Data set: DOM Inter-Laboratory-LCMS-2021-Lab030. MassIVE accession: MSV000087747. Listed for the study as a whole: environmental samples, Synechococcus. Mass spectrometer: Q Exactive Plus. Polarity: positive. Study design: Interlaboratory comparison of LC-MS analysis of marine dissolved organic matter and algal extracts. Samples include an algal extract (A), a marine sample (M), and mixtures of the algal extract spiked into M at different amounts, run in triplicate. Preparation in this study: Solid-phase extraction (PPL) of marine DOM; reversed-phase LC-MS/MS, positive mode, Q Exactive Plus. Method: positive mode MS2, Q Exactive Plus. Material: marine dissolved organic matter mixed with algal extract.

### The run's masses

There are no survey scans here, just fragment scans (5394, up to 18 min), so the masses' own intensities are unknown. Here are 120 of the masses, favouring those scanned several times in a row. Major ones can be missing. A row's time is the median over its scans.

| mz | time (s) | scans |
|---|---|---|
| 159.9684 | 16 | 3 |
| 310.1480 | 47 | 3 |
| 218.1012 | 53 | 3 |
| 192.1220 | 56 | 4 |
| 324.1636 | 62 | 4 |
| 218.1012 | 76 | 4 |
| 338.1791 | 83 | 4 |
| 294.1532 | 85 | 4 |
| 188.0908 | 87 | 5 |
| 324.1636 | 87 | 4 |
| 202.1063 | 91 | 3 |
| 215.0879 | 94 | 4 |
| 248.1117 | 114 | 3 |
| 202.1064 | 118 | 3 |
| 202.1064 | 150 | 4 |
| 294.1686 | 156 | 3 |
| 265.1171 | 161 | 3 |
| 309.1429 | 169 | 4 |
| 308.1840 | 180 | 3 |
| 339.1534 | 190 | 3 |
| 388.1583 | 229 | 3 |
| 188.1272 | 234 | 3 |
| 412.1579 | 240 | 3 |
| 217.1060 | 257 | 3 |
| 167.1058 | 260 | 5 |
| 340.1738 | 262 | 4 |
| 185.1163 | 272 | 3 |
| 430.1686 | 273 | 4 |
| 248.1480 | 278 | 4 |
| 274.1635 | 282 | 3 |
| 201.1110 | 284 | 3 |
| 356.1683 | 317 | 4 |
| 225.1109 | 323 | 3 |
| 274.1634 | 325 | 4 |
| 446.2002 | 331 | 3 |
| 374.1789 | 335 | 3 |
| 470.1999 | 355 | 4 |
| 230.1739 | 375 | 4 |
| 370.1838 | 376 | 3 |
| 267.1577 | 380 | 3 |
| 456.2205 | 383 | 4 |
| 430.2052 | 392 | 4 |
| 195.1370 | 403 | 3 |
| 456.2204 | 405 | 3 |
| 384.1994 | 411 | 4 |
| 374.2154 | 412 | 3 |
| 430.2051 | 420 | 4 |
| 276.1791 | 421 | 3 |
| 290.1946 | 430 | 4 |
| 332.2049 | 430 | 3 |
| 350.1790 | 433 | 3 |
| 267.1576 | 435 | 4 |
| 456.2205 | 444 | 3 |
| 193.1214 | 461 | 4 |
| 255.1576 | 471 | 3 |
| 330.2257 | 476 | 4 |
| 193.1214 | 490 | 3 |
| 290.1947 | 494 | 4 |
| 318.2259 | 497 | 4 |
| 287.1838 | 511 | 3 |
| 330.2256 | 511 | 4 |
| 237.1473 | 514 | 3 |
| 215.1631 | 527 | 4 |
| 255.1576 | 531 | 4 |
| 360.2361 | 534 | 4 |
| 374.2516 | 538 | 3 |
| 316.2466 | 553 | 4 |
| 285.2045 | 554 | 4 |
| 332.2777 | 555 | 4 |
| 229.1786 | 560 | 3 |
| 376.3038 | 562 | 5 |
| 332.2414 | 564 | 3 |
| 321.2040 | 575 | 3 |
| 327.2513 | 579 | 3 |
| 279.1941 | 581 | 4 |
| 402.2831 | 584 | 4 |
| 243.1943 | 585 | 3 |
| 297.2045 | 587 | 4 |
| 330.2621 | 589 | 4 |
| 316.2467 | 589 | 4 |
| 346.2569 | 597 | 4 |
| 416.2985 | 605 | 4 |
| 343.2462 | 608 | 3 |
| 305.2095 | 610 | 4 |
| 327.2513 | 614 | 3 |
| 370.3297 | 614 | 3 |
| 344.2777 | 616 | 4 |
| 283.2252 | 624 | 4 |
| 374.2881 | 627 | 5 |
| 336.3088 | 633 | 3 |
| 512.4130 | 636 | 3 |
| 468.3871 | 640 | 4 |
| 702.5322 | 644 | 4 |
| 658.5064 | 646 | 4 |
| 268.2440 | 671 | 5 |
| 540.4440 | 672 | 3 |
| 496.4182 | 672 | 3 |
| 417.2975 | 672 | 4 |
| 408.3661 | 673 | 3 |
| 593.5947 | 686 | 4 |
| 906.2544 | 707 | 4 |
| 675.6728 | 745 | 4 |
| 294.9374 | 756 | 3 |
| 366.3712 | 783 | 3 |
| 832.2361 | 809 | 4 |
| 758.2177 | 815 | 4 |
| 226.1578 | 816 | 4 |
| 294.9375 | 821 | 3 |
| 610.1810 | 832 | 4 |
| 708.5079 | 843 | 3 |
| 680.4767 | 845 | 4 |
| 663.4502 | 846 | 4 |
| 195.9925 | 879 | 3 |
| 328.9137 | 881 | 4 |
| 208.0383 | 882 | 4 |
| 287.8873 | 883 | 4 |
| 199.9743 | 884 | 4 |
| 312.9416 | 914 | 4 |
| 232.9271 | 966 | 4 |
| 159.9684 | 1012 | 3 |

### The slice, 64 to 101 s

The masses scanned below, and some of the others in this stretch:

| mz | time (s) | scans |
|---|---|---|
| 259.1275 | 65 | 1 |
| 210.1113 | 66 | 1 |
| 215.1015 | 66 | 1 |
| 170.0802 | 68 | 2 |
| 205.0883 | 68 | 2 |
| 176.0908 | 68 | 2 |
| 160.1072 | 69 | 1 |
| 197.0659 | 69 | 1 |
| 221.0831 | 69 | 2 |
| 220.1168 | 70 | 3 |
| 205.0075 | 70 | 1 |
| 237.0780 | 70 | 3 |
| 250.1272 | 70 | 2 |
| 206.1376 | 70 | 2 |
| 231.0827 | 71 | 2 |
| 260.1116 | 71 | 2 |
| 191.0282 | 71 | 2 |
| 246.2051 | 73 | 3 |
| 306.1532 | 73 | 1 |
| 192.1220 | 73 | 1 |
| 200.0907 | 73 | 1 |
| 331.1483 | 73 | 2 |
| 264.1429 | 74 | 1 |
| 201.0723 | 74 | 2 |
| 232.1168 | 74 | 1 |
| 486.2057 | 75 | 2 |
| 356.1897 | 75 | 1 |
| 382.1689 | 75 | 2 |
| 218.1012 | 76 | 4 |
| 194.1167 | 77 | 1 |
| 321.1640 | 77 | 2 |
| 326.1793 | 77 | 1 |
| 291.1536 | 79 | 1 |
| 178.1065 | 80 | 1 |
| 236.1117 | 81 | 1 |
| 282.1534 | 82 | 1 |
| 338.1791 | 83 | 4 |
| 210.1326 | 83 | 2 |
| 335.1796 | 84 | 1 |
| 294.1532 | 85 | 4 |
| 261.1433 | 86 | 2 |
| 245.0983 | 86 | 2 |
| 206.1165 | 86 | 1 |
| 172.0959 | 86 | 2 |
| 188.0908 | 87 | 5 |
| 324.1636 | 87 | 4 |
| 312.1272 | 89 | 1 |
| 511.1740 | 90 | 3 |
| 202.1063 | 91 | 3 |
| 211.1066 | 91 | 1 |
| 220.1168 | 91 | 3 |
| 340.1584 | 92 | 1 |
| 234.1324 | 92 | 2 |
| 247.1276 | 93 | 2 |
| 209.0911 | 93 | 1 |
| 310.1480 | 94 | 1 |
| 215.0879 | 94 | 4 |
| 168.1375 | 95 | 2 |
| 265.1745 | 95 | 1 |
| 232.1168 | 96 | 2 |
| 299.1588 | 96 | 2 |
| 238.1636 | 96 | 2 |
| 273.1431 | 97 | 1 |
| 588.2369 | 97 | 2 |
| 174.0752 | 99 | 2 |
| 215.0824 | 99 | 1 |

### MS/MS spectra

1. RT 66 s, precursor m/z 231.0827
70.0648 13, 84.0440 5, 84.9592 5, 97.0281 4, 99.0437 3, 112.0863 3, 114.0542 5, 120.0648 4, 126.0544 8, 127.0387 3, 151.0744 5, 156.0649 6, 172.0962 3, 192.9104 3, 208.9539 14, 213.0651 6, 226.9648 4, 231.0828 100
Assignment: Small ions: 156.0649 C7H10NO3+, 114.0542 C5H8NO2+, 112.0863 C5H10N3+. No confident formula. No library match.

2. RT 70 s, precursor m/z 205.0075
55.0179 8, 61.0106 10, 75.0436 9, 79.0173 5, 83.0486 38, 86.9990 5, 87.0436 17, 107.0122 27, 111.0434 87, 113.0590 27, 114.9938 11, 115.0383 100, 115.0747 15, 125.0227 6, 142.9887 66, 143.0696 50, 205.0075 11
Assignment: No confident formula. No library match.

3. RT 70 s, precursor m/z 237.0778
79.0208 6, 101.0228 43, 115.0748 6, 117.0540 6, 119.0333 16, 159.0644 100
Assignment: Formula candidates: C9H17O5S+, score 0.85. If right, neutral C9H16O5S, [M+H]+. Assuming C9H17O5S+: peaks explained: 159.0644 C7H11O4+, 119.0333 C4H7O4+, 117.0540 C5H9O3+, 115.0748 C6H11O2+, 101.0228 C4H5O3+, 79.0208 C2H7OS+. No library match.

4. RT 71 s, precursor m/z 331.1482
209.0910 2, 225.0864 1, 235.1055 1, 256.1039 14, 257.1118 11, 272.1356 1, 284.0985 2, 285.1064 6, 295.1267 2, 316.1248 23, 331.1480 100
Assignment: Likely formula C14H22N2O7 ([M+H]+, ion C14H23N2O7+). Estimated probability 1.00. Class: Carboxylic acids and derivatives.
Peak formulas, by exact mass:
  m/z 209.0910 C10H13N2O3+
  m/z 225.0864 C10H13N2O4+
  m/z 235.1055 C12H15N2O3+
  m/z 256.1039 C11H16N2O5+•
  m/z 257.1118 C11H17N2O5+ (loss of C3H6O2)
  m/z 284.0985 C12H16N2O6+•
  m/z 285.1064 C12H17N2O6+ (loss of C2H6O)
  m/z 295.1267 C14H19N2O5+ (loss of 2 H2O)
  m/z 316.1248 C13H20N2O7+•
  m/z 331.1480 C14H23N2O7+ precursor

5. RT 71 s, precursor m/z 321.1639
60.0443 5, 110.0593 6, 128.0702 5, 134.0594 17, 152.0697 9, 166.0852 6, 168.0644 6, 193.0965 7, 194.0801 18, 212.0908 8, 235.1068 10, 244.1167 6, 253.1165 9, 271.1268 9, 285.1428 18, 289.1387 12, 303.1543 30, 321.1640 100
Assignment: Likely formula C13H24N2O7 ([M+H]+, ion C13H25N2O7+). Estimated probability 0.96.
Peak formulas, by exact mass:
  m/z 60.0443 C2H6NO+
  m/z 110.0593 C6H8NO+
  m/z 128.0702 C6H10NO2+
  m/z 134.0594 C8H8NO+
  m/z 152.0697 C8H10NO2+
  m/z 166.0852 C9H12NO2+
  m/z 168.0644 C8H10NO3+
  m/z 193.0965 C10H13N2O2+
  m/z 194.0801 C10H12NO3+
  m/z 212.0908 C10H14NO4+
  m/z 235.1068 C12H15N2O3+
  m/z 244.1167 C11H18NO5+ (loss of C2H7NO2)
  m/z 253.1165 C12H17N2O4+
  m/z 271.1268 C12H19N2O5+
  m/z 285.1428 C13H21N2O5+ (loss of 2 H2O)
  m/z 289.1387 C12H21N2O6+ (loss of CH4O)
  m/z 303.1543 C13H23N2O6+ (loss of H2O)
  m/z 321.1640 C13H25N2O7+ precursor

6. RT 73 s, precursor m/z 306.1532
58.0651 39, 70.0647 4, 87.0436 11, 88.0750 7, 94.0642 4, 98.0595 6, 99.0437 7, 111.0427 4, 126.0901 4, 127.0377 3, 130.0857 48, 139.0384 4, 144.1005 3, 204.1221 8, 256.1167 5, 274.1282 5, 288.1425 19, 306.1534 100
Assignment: The ion is C13H24NO7+. Estimated probability 0.99.
Peak formulas, by exact mass:
  m/z 58.0651 C3H8N+
  m/z 70.0647 C4H8N+
  m/z 87.0436 C4H7O2+
  m/z 88.0750 C4H10NO+
  m/z 94.0642 C6H8N+
  m/z 98.0595 C5H8NO+
  m/z 99.0437 C5H7O2+
  m/z 111.0427 C6H7O2+
  m/z 126.0901 C7H12NO+
  m/z 127.0377 C6H7O3+
  m/z 130.0857 C6H12NO2+
  m/z 139.0384 C7H7O3+
  m/z 144.1005 C7H14NO2+
  m/z 204.1221 C9H18NO4+
  m/z 256.1167 C12H18NO5+
  m/z 288.1425 C13H22NO6+ (loss of H2O)
  m/z 306.1534 C13H24NO7+ precursor

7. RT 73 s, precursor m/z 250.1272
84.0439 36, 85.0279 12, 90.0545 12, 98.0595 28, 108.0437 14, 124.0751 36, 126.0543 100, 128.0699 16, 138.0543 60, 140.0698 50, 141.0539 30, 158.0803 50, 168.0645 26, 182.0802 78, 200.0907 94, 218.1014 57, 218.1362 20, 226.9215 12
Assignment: Likely formula C10H19NO6 ([M+H]+, ion C10H20NO6+). Estimated probability 0.97.
Peak formulas, by exact mass:
  m/z 84.0439 C4H6NO+
  m/z 85.0279 C4H5O2+
  m/z 90.0545 C3H8NO2+
  m/z 98.0595 C5H8NO+
  m/z 108.0437 C6H6NO+
  m/z 124.0751 C7H10NO+
  m/z 126.0543 C6H8NO2+
  m/z 128.0699 C6H10NO2+
  m/z 138.0543 C7H8NO2+
  m/z 140.0698 C7H10NO2+
  m/z 141.0539 C7H9O3+
  m/z 158.0803 C7H12NO3+ (loss of C3H8O3)
  m/z 168.0645 C8H10NO3+
  m/z 182.0802 C9H12NO3+
  m/z 200.0907 C9H14NO4+
  m/z 218.1014 C9H16NO5+ (loss of CH4O)

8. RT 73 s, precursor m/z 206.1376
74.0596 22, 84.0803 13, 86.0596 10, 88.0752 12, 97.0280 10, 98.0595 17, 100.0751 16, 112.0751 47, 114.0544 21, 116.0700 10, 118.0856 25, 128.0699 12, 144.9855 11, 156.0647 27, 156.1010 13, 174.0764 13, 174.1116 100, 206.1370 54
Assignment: The ion is C9H20NO4+. Estimated probability 0.94.
Peak formulas, by exact mass:
  m/z 74.0596 C3H8NO+
  m/z 84.0803 C5H10N+
  m/z 86.0596 C4H8NO+
  m/z 88.0752 C4H10NO+
  m/z 97.0280 C5H5O2+
  m/z 98.0595 C5H8NO+
  m/z 100.0751 C5H10NO+
  m/z 112.0751 C6H10NO+
  m/z 116.0700 C5H10NO2+ (loss of C4H10O2)
  m/z 118.0856 C5H12NO2+ (loss of C4H8O2)
  m/z 128.0699 C6H10NO2+
  m/z 156.1010 C8H14NO2+
  m/z 174.1116 C8H16NO3+ (loss of CH4O)
  m/z 206.1370 C9H20NO4+ precursor

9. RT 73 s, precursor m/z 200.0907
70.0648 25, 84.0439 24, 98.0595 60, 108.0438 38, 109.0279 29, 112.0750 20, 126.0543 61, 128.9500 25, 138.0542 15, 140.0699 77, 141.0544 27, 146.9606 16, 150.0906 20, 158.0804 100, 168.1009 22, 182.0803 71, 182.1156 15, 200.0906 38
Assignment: The ion is C9H14NO4+. Possibly formed in the source. Estimated probability 1.00.
Peak formulas, by exact mass:
  m/z 70.0648 C4H8N+
  m/z 84.0439 C4H6NO+
  m/z 98.0595 C5H8NO+
  m/z 108.0438 C6H6NO+ (loss of C3H8O3)
  m/z 109.0279 C6H5O2+ (loss of C3H9NO2)
  m/z 112.0750 C6H10NO+ (loss of C3H4O3)
  m/z 126.0543 C6H8NO2+ (loss of C3H6O2)
  m/z 138.0542 C7H8NO2+ (loss of C2H6O2)
  m/z 140.0699 C7H10NO2+ (loss of C2H4O2)
  m/z 141.0544 C7H9O3+ (loss of C2H5NO)
  m/z 158.0804 C7H12NO3+ (loss of C2H2O)
  m/z 182.0803 C9H12NO3+ (loss of H2O)
  m/z 200.0906 C9H14NO4+ precursor

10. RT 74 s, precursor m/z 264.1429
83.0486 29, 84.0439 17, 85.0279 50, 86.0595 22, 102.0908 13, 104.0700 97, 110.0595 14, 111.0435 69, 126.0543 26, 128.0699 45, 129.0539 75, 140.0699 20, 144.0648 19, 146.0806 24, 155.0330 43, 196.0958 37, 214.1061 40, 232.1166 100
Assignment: Likely formula C11H21NO6 ([M+H]+, ion C11H22NO6+). Estimated probability 0.95. Class: Organooxygen compounds.
Peak formulas, by exact mass:
  m/z 83.0486 C5H7O+
  m/z 84.0439 C4H6NO+
  m/z 85.0279 C4H5O2+
  m/z 86.0595 C4H8NO+
  m/z 102.0908 C5H12NO+
  m/z 104.0700 C4H10NO2+
  m/z 110.0595 C6H8NO+
  m/z 111.0435 C6H7O2+
  m/z 126.0543 C6H8NO2+
  m/z 128.0699 C6H10NO2+
  m/z 129.0539 C6H9O3+
  m/z 140.0699 C7H10NO2+
  m/z 144.0648 C6H10NO3+
  m/z 146.0806 C6H12NO3+
  m/z 196.0958 C10H14NO3+
  m/z 214.1061 C10H16NO4+
  m/z 232.1166 C10H18NO5+ (loss of CH4O)

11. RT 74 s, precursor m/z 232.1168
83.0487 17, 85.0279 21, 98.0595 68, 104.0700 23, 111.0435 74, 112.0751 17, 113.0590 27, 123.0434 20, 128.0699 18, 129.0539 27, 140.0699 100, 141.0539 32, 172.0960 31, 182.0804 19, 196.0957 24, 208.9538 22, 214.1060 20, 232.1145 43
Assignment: Comes out with scan 7, and the two masses fit one molecule, C10H19NO6, as [M+H]+ there and [M+H-H2O]+ here. That would make the ion C10H18NO5+.
Peak formulas, by exact mass:
  m/z 83.0487 C5H7O+
  m/z 85.0279 C4H5O2+
  m/z 98.0595 C5H8NO+
  m/z 104.0700 C4H10NO2+
  m/z 111.0435 C6H7O2+
  m/z 112.0751 C6H10NO+
  m/z 113.0590 C6H9O2+
  m/z 123.0434 C7H7O2+
  m/z 128.0699 C6H10NO2+
  m/z 129.0539 C6H9O3+
  m/z 140.0699 C7H10NO2+ (loss of C3H8O3)
  m/z 141.0539 C7H9O3+ (loss of C3H9NO2)
  m/z 172.0960 C8H14NO3+ (loss of C2H4O2)
  m/z 182.0804 C9H12NO3+
  m/z 196.0957 C10H14NO3+ (loss of 2 H2O)
  m/z 214.1060 C10H16NO4+ (loss of H2O)
  m/z 232.1145 C10H18NO5+ precursor

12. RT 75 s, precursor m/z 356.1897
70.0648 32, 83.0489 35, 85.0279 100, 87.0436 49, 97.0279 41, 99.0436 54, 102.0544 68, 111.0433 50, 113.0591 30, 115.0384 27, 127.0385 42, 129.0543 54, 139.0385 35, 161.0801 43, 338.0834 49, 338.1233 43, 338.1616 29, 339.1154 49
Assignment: The ion is C14H30NO9+. Estimated probability 0.91.
Peak formulas, by exact mass:
  m/z 83.0489 C5H7O+
  m/z 85.0279 C4H5O2+
  m/z 87.0436 C4H7O2+
  m/z 97.0279 C5H5O2+
  m/z 99.0436 C5H7O2+
  m/z 111.0433 C6H7O2+
  m/z 113.0591 C6H9O2+
  m/z 115.0384 C5H7O3+
  m/z 127.0385 C6H7O3+
  m/z 129.0543 C6H9O3+
  m/z 139.0385 C7H7O3+
  m/z 161.0801 C7H13O4+

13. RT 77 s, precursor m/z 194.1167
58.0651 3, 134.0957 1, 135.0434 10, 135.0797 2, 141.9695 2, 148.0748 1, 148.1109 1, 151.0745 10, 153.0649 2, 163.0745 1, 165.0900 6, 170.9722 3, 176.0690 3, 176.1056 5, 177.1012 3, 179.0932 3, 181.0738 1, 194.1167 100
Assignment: The ion is C11H16NO2+. Estimated probability 1.00.
Peak formulas, by exact mass:
  m/z 58.0651 C3H8N+
  m/z 134.0957 C9H12N+ (loss of C2H4O2)
  m/z 135.0434 C8H7O2+ (loss of C3H9N)
  m/z 135.0797 C9H11O+ (loss of C2H5NO)
  m/z 148.0748 C9H10NO+ (loss of C2H6O)
  m/z 148.1109 C10H14N+ (loss of CH2O2)
  m/z 151.0745 C9H11O2+ (loss of C2H5N)
  m/z 163.0745 C10H11O2+ (loss of CH5N)
  m/z 165.0900 C10H13O2+ (loss of CH3N)
  m/z 176.1056 C11H14NO+ (loss of H2O)
  m/z 179.0932 C10H13NO2+•
  m/z 194.1167 C11H16NO2+ precursor

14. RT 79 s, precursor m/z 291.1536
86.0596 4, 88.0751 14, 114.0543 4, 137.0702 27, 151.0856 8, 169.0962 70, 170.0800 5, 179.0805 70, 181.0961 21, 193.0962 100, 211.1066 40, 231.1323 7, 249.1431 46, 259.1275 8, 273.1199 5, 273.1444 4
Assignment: Likely formula C12H22N2O6 ([M+H]+, ion C12H23N2O6+). Estimated probability 0.95.
Peak formulas, by exact mass:
  m/z 86.0596 C4H8NO+
  m/z 88.0751 C4H10NO+
  m/z 114.0543 C5H8NO2+
  m/z 137.0702 C7H9N2O+
  m/z 151.0856 C8H11N2O+
  m/z 169.0962 C8H13N2O2+
  m/z 170.0800 C8H12NO3+
  m/z 179.0805 C9H11N2O2+
  m/z 181.0961 C9H13N2O2+
  m/z 193.0962 C10H13N2O2+
  m/z 211.1066 C10H15N2O3+
  m/z 231.1323 C10H19N2O4+ (loss of C2H4O2)
  m/z 249.1431 C10H21N2O5+ (loss of C2H2O)
  m/z 259.1275 C11H19N2O5+ (loss of CH4O)

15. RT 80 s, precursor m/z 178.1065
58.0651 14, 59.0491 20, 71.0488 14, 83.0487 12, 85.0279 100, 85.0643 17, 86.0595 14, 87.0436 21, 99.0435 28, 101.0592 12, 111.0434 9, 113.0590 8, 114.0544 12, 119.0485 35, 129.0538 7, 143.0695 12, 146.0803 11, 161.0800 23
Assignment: The ion is C7H16NO4+. Estimated probability 1.00.
Peak formulas, by exact mass:
  m/z 58.0651 C3H8N+
  m/z 59.0491 C3H7O+
  m/z 71.0488 C4H7O+
  m/z 83.0487 C5H7O+
  m/z 85.0279 C4H5O2+
  m/z 85.0643 C5H9O+ (loss of C2H7NO3)
  m/z 86.0595 C4H8NO+ (loss of C3H8O3)
  m/z 87.0436 C4H7O2+ (loss of C3H9NO2)
  m/z 99.0435 C5H7O2+
  m/z 101.0592 C5H9O2+ (loss of C2H7NO2)
  m/z 111.0434 C6H7O2+
  m/z 113.0590 C6H9O2+
  m/z 114.0544 C5H8NO2+
  m/z 129.0538 C6H9O3+
  m/z 143.0695 C7H11O3+ (loss of H2O + NH3)
  m/z 146.0803 C6H12NO3+ (loss of CH4O)
  m/z 161.0800 C7H13O4+ (loss of NH3)

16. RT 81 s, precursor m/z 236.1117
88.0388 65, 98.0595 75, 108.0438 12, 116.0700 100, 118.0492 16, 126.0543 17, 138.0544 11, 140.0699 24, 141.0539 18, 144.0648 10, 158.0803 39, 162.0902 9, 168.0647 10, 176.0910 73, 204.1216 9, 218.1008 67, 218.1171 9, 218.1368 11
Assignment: Likely formula C9H17NO6 ([M+H]+, ion C9H18NO6+). Estimated probability 0.94.
Peak formulas, by exact mass:
  m/z 88.0388 C3H6NO2+
  m/z 98.0595 C5H8NO+
  m/z 108.0438 C6H6NO+
  m/z 116.0700 C5H10NO2+
  m/z 118.0492 C4H8NO3+
  m/z 126.0543 C6H8NO2+
  m/z 138.0544 C7H8NO2+
  m/z 140.0699 C7H10NO2+
  m/z 141.0539 C7H9O3+
  m/z 144.0648 C6H10NO3+ (loss of C3H8O3)
  m/z 158.0803 C7H12NO3+ (loss of C2H6O3)
  m/z 168.0647 C8H10NO3+
  m/z 176.0910 C7H14NO4+ (loss of C2H4O2)
  m/z 218.1008 C9H16NO5+ (loss of H2O)

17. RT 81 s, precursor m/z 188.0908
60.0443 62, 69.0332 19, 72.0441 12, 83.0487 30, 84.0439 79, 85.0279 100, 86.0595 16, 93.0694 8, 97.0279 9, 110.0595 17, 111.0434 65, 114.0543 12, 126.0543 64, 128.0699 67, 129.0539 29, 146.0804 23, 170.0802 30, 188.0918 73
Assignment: The ion is C8H14NO4+. Estimated probability 1.00. Class: Organooxygen compounds. Possibly formed in the source.
Peak formulas, by exact mass:
  m/z 60.0443 C2H6NO+
  m/z 69.0332 C4H5O+
  m/z 72.0441 C3H6NO+
  m/z 83.0487 C5H7O+
  m/z 84.0439 C4H6NO+
  m/z 85.0279 C4H5O2+
  m/z 86.0595 C4H8NO+
  m/z 93.0694 C7H9+ (loss of CH5NO4)
  m/z 97.0279 C5H5O2+ (loss of C3H9NO2)
  m/z 110.0595 C6H8NO+ (loss of C2H6O3)
  m/z 111.0434 C6H7O2+ (loss of C2H7NO2)
  m/z 114.0543 C5H8NO2+ (loss of C3H6O2)
  m/z 126.0543 C6H8NO2+ (loss of C2H6O2)
  m/z 128.0699 C6H10NO2+ (loss of C2H4O2)
  m/z 129.0539 C6H9O3+ (loss of C2H5NO)
  m/z 146.0804 C6H12NO3+ (loss of C2H2O)
  m/z 170.0802 C8H12NO3+ (loss of H2O)
  m/z 188.0918 C8H14NO4+ precursor

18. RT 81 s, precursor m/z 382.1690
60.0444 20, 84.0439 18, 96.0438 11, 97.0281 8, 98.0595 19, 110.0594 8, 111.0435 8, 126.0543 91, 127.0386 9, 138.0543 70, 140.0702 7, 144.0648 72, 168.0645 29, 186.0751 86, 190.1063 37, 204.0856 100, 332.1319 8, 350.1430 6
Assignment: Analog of Glycan Lacto-N-biose (CC(=O)NC1C(O)OC(CO)C(O)C1OC1OC(CO)C(O)C(O)C1O); mass difference -1.9793, +CH2 -O. Formula C15H27NO10, [M+H]+. Treat the relationship as a lead only.
Peak formulas, by exact mass:
  m/z 60.0444 C2H6NO+
  m/z 84.0439 C4H6NO+
  m/z 96.0438 C5H6NO+
  m/z 97.0281 C5H5O2+
  m/z 98.0595 C5H8NO+
  m/z 126.0543 C6H8NO2+
  m/z 127.0386 C6H7O3+
  m/z 138.0543 C7H8NO2+
  m/z 144.0648 C6H10NO3+
  m/z 168.0645 C8H10NO3+
  m/z 186.0751 C8H12NO4+
  m/z 204.0856 C8H14NO5+

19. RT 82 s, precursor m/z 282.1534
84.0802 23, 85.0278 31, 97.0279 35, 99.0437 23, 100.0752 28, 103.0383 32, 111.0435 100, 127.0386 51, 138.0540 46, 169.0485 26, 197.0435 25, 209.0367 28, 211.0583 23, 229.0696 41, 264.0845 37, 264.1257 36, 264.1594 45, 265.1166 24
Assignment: The ion is C11H24NO7+. This ion alone may not settle the call. Estimated probability 0.92.
Peak formulas, by exact mass:
  m/z 84.0802 C5H10N+
  m/z 85.0278 C4H5O2+
  m/z 97.0279 C5H5O2+
  m/z 99.0437 C5H7O2+
  m/z 100.0752 C5H10NO+
  m/z 103.0383 C4H7O3+
  m/z 111.0435 C6H7O2+
  m/z 127.0386 C6H7O3+
  m/z 138.0540 C7H8NO2+
  m/z 169.0485 C8H9O4+

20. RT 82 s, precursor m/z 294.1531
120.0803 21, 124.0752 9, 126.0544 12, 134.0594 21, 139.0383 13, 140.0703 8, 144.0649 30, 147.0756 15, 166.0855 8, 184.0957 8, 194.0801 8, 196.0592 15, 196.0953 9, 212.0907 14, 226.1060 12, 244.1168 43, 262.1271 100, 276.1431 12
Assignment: Likely formula C12H23NO7 ([M+H]+, ion C12H24NO7+). Estimated probability 0.94. Class: Organooxygen compounds.
Peak formulas, by exact mass:
  m/z 120.0803 C8H10N+
  m/z 124.0752 C7H10NO+
  m/z 126.0544 C6H8NO2+
  m/z 134.0594 C8H8NO+
  m/z 139.0383 C7H7O3+
  m/z 140.0703 C7H10NO2+
  m/z 144.0649 C6H10NO3+
  m/z 166.0855 C9H12NO2+
  m/z 184.0957 C9H14NO3+
  m/z 194.0801 C10H12NO3+
  m/z 196.0592 C9H10NO4+
  m/z 196.0953 C10H14NO3+
  m/z 212.0907 C10H14NO4+
  m/z 226.1060 C11H16NO4+
  m/z 244.1168 C11H18NO5+
  m/z 262.1271 C11H20NO6+ (loss of CH4O)
  m/z 276.1431 C12H22NO6+ (loss of H2O)

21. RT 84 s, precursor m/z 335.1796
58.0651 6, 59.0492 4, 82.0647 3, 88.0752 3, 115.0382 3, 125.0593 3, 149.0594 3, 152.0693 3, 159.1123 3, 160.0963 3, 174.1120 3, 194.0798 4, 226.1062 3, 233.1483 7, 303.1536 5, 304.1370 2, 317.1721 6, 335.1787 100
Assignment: The ion is C14H27N2O7+. This ion alone may not settle the call. Estimated probability 0.91.
Peak formulas, by exact mass:
  m/z 58.0651 C3H8N+
  m/z 59.0492 C3H7O+
  m/z 82.0647 C5H8N+
  m/z 88.0752 C4H10NO+
  m/z 115.0382 C5H7O3+
  m/z 125.0593 C7H9O2+
  m/z 149.0594 C9H9O2+
  m/z 152.0693 C8H10NO2+
  m/z 159.1123 C7H15N2O2+
  m/z 160.0963 C7H14NO3+
  m/z 174.1120 C8H16NO3+
  m/z 226.1062 C11H16NO4+
  m/z 233.1483 C10H21N2O4+
  m/z 303.1536 C13H23N2O6+ (loss of CH4O)
  m/z 304.1370 C13H22NO7+ (loss of CH5N)
  m/z 335.1787 C14H27N2O7+ precursor

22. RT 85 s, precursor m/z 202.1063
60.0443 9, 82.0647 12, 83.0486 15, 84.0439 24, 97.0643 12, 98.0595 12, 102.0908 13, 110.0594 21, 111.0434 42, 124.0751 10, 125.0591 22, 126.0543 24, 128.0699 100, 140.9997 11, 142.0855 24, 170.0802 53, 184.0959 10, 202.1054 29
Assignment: The ion is C9H16NO4+. Possibly formed in the source. Estimated probability 1.00.
Peak formulas, by exact mass:
  m/z 60.0443 C2H6NO+
  m/z 82.0647 C5H8N+
  m/z 83.0486 C5H7O+
  m/z 84.0439 C4H6NO+
  m/z 97.0643 C6H9O+
  m/z 98.0595 C5H8NO+
  m/z 102.0908 C5H12NO+
  m/z 110.0594 C6H8NO+ (loss of C3H8O3)
  m/z 111.0434 C6H7O2+ (loss of C3H9NO2)
  m/z 124.0751 C7H10NO+ (loss of C2H6O3)
  m/z 125.0591 C7H9O2+ (loss of C2H7NO2)
  m/z 126.0543 C6H8NO2+ (loss of C3H8O2)
  m/z 128.0699 C6H10NO2+ (loss of C3H6O2)
  m/z 142.0855 C7H12NO2+ (loss of C2H4O2)
  m/z 170.0802 C8H12NO3+ (loss of CH4O)
  m/z 184.0959 C9H14NO3+ (loss of H2O)
  m/z 202.1054 C9H16NO4+ precursor

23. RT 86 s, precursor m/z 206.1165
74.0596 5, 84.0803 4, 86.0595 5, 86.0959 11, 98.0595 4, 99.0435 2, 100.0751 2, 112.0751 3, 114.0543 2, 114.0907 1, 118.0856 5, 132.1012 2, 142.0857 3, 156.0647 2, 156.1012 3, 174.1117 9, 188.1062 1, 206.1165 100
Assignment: The ion is C12H16NO2+. Estimated probability 0.92.
Peak formulas, by exact mass:
  m/z 74.0596 C3H8NO+
  m/z 84.0803 C5H10N+
  m/z 86.0595 C4H8NO+
  m/z 86.0959 C5H12N+
  m/z 98.0595 C5H8NO+
  m/z 99.0435 C5H7O2+
  m/z 100.0751 C5H10NO+
  m/z 112.0751 C6H10NO+ (loss of C6H6O)
  m/z 114.0543 C5H8NO2+ (loss of C7H8)
  m/z 114.0907 C6H12NO+ (loss of C6H4O)
  m/z 118.0856 C5H12NO2+ (loss of C7H4)
  m/z 142.0857 C7H12NO2+ (loss of C5H4)
  m/z 156.1012 C8H14NO2+ (loss of C4H2)
  m/z 188.1062 C12H14NO+ (loss of H2O)
  m/z 206.1165 C12H16NO2+ precursor

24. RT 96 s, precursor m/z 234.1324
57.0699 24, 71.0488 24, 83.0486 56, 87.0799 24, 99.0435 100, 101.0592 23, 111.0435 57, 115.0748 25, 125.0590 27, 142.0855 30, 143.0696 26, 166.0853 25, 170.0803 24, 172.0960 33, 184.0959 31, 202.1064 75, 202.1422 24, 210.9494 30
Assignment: Likely formula C10H19NO5 ([M+H]+, ion C10H20NO5+). Estimated probability 0.83.
Peak formulas, by exact mass:
  m/z 57.0699 C4H9+
  m/z 71.0488 C4H7O+
  m/z 83.0486 C5H7O+
  m/z 87.0799 C5H11O+
  m/z 99.0435 C5H7O2+
  m/z 101.0592 C5H9O2+
  m/z 111.0435 C6H7O2+
  m/z 115.0748 C6H11O2+
  m/z 125.0590 C7H9O2+
  m/z 142.0855 C7H12NO2+ (loss of C3H8O3)
  m/z 143.0696 C7H11O3+ (loss of C3H9NO2)
  m/z 166.0853 C9H12NO2+
  m/z 170.0803 C8H12NO3+
  m/z 172.0960 C8H14NO3+ (loss of C2H6O2)
  m/z 184.0959 C9H14NO3+
  m/z 202.1064 C9H16NO4+ (loss of CH4O)

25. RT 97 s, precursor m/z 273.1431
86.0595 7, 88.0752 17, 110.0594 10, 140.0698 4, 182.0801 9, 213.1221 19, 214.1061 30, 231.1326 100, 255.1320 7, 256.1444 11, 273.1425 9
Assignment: The ion is C12H21N2O5+. Estimated probability 0.99.
Peak formulas, by exact mass:
  m/z 86.0595 C4H8NO+
  m/z 88.0752 C4H10NO+
  m/z 110.0594 C6H8NO+
  m/z 140.0698 C7H10NO2+
  m/z 182.0801 C9H12NO3+ (loss of C3H9NO2)
  m/z 213.1221 C10H17N2O3+ (loss of C2H4O2)
  m/z 214.1061 C10H16NO4+ (loss of C2H5NO)
  m/z 231.1326 C10H19N2O4+ (loss of C2H2O)
  m/z 255.1320 C12H19N2O4+ (loss of H2O)
  m/z 273.1425 C12H21N2O5+ precursor

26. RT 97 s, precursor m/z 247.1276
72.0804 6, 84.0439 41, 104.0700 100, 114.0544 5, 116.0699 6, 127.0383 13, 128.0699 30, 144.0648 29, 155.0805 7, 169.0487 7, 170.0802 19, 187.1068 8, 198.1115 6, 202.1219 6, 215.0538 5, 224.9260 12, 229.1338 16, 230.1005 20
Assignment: Likely formula C10H18N2O5 ([M+H]+, ion C10H19N2O5+). Estimated probability 0.98.
Peak formulas, by exact mass:
  m/z 72.0804 C4H10N+
  m/z 84.0439 C4H6NO+
  m/z 104.0700 C4H10NO2+
  m/z 114.0544 C5H8NO2+
  m/z 116.0699 C5H10NO2+
  m/z 127.0383 C6H7O3+
  m/z 128.0699 C6H10NO2+
  m/z 144.0648 C6H10NO3+
  m/z 155.0805 C7H11N2O2+ (loss of C3H8O3)
  m/z 169.0487 C8H9O4+
  m/z 170.0802 C8H12NO3+ (loss of C2H7NO2)
  m/z 187.1068 C8H15N2O3+ (loss of C2H4O2)
  m/z 230.1005 C10H16NO5+ (loss of NH3)

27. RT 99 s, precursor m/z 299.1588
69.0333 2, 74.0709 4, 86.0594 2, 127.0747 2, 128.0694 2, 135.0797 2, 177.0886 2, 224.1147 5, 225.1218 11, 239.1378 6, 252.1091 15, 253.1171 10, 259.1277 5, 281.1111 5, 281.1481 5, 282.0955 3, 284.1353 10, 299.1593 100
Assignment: Tentative composition C14H23N2O5+. Estimated probability 0.72.
Peak formulas, by exact mass:
  m/z 69.0333 C4H5O+
  m/z 86.0594 C4H8NO+
  m/z 127.0747 C7H11O2+
  m/z 128.0694 C6H10NO2+
  m/z 135.0797 C9H11O+
  m/z 224.1147 C11H16N2O3+•
  m/z 225.1218 C11H17N2O3+ (loss of C3H6O2)
  m/z 239.1378 C12H19N2O3+ (loss of C2H4O2)
  m/z 252.1091 C12H16N2O4+•
  m/z 253.1171 C12H17N2O4+ (loss of C2H6O)
  m/z 259.1277 C11H19N2O5+ (loss of C3H4)
  m/z 281.1481 C14H21N2O4+ (loss of H2O)
  m/z 284.1353 C13H20N2O5+•
  m/z 299.1593 C14H23N2O5+ precursor

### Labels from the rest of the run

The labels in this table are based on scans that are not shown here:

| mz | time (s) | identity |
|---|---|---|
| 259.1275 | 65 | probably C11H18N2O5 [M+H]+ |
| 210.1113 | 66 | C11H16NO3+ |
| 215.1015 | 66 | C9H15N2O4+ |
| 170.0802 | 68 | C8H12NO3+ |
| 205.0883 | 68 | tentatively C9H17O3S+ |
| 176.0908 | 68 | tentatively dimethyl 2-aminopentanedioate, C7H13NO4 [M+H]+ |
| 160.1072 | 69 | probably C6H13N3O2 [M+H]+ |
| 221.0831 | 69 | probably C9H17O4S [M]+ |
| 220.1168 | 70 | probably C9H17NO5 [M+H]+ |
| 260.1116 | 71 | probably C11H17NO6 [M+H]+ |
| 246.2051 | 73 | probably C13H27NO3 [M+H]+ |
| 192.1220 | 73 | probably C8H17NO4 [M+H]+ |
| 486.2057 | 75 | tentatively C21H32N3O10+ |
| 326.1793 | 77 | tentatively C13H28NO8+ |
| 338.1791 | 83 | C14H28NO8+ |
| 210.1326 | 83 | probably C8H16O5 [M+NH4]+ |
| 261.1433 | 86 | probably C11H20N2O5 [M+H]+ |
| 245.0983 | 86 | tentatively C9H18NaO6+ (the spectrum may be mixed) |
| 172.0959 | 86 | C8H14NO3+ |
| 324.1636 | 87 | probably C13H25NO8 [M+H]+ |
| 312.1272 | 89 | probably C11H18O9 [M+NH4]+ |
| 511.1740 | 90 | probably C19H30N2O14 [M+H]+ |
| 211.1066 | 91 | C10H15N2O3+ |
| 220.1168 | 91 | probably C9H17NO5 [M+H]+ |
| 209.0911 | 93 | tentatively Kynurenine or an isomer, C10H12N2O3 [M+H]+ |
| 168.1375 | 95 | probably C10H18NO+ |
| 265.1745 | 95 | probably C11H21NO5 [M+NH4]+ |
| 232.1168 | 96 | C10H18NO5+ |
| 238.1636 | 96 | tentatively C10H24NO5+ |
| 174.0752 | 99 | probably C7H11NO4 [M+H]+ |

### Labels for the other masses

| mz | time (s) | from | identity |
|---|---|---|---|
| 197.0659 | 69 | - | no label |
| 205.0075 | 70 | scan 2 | no label |
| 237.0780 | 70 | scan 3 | no label |
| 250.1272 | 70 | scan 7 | probably C10H19NO6 [M+H]+ |
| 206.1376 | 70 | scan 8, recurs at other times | C9H20NO4+ (perhaps background, or a peak's tail) |
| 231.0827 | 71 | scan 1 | no label |
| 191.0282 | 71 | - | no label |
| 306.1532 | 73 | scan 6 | C13H24NO7+ |
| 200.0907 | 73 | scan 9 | C9H14NO4+ |
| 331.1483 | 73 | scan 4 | probably C14H22N2O7 [M+H]+ |
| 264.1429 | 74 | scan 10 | probably C11H21NO6 [M+H]+ |
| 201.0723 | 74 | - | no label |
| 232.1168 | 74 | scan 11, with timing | probably [M+H-H2O]+ of the molecule that gives 250.1272 (C10H19NO6) |
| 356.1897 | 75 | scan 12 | C14H30NO9+ |
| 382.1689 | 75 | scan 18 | probably C15H27NO10 [M+H]+ |
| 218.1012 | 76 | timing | probably [M+H-H2O]+ of the molecule that gives 236.1117 (C9H17NO6) |
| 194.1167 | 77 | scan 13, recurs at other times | C11H16NO2+ (perhaps background, or a peak's tail) |
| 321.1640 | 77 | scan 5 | probably C13H24N2O7 [M+H]+ |
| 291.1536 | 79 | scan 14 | probably C12H22N2O6 [M+H]+ |
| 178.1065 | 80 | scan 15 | C7H16NO4+ |
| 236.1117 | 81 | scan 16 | probably C9H17NO6 [M+H]+ |
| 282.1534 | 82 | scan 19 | probably C11H24NO7+ |
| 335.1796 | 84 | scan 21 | probably C14H27N2O7+ |
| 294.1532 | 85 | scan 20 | probably C12H23NO7 [M+H]+ |
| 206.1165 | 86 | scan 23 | C12H16NO2+ |
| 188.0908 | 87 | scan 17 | C8H14NO4+ |
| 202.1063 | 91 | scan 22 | C9H16NO4+ |
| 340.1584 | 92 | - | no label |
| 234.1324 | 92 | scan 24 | probably C10H19NO5 [M+H]+ |
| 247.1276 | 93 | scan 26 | probably C10H18N2O5 [M+H]+ |
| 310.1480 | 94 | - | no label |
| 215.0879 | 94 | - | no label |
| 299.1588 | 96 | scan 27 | tentatively C14H23N2O5+ |
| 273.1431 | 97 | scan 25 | C12H21N2O5+ |
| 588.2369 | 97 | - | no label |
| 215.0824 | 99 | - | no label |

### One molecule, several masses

- At 70 s, 2 masses probably come from one molecule, C10H19NO6: 250.1272 [M+H]+ and 232.1168 [M+H-H2O]+.
- At 81 s, 2 masses probably come from one molecule, C9H17NO6: 236.1117 [M+H]+ and 218.1012 [M+H-H2O]+.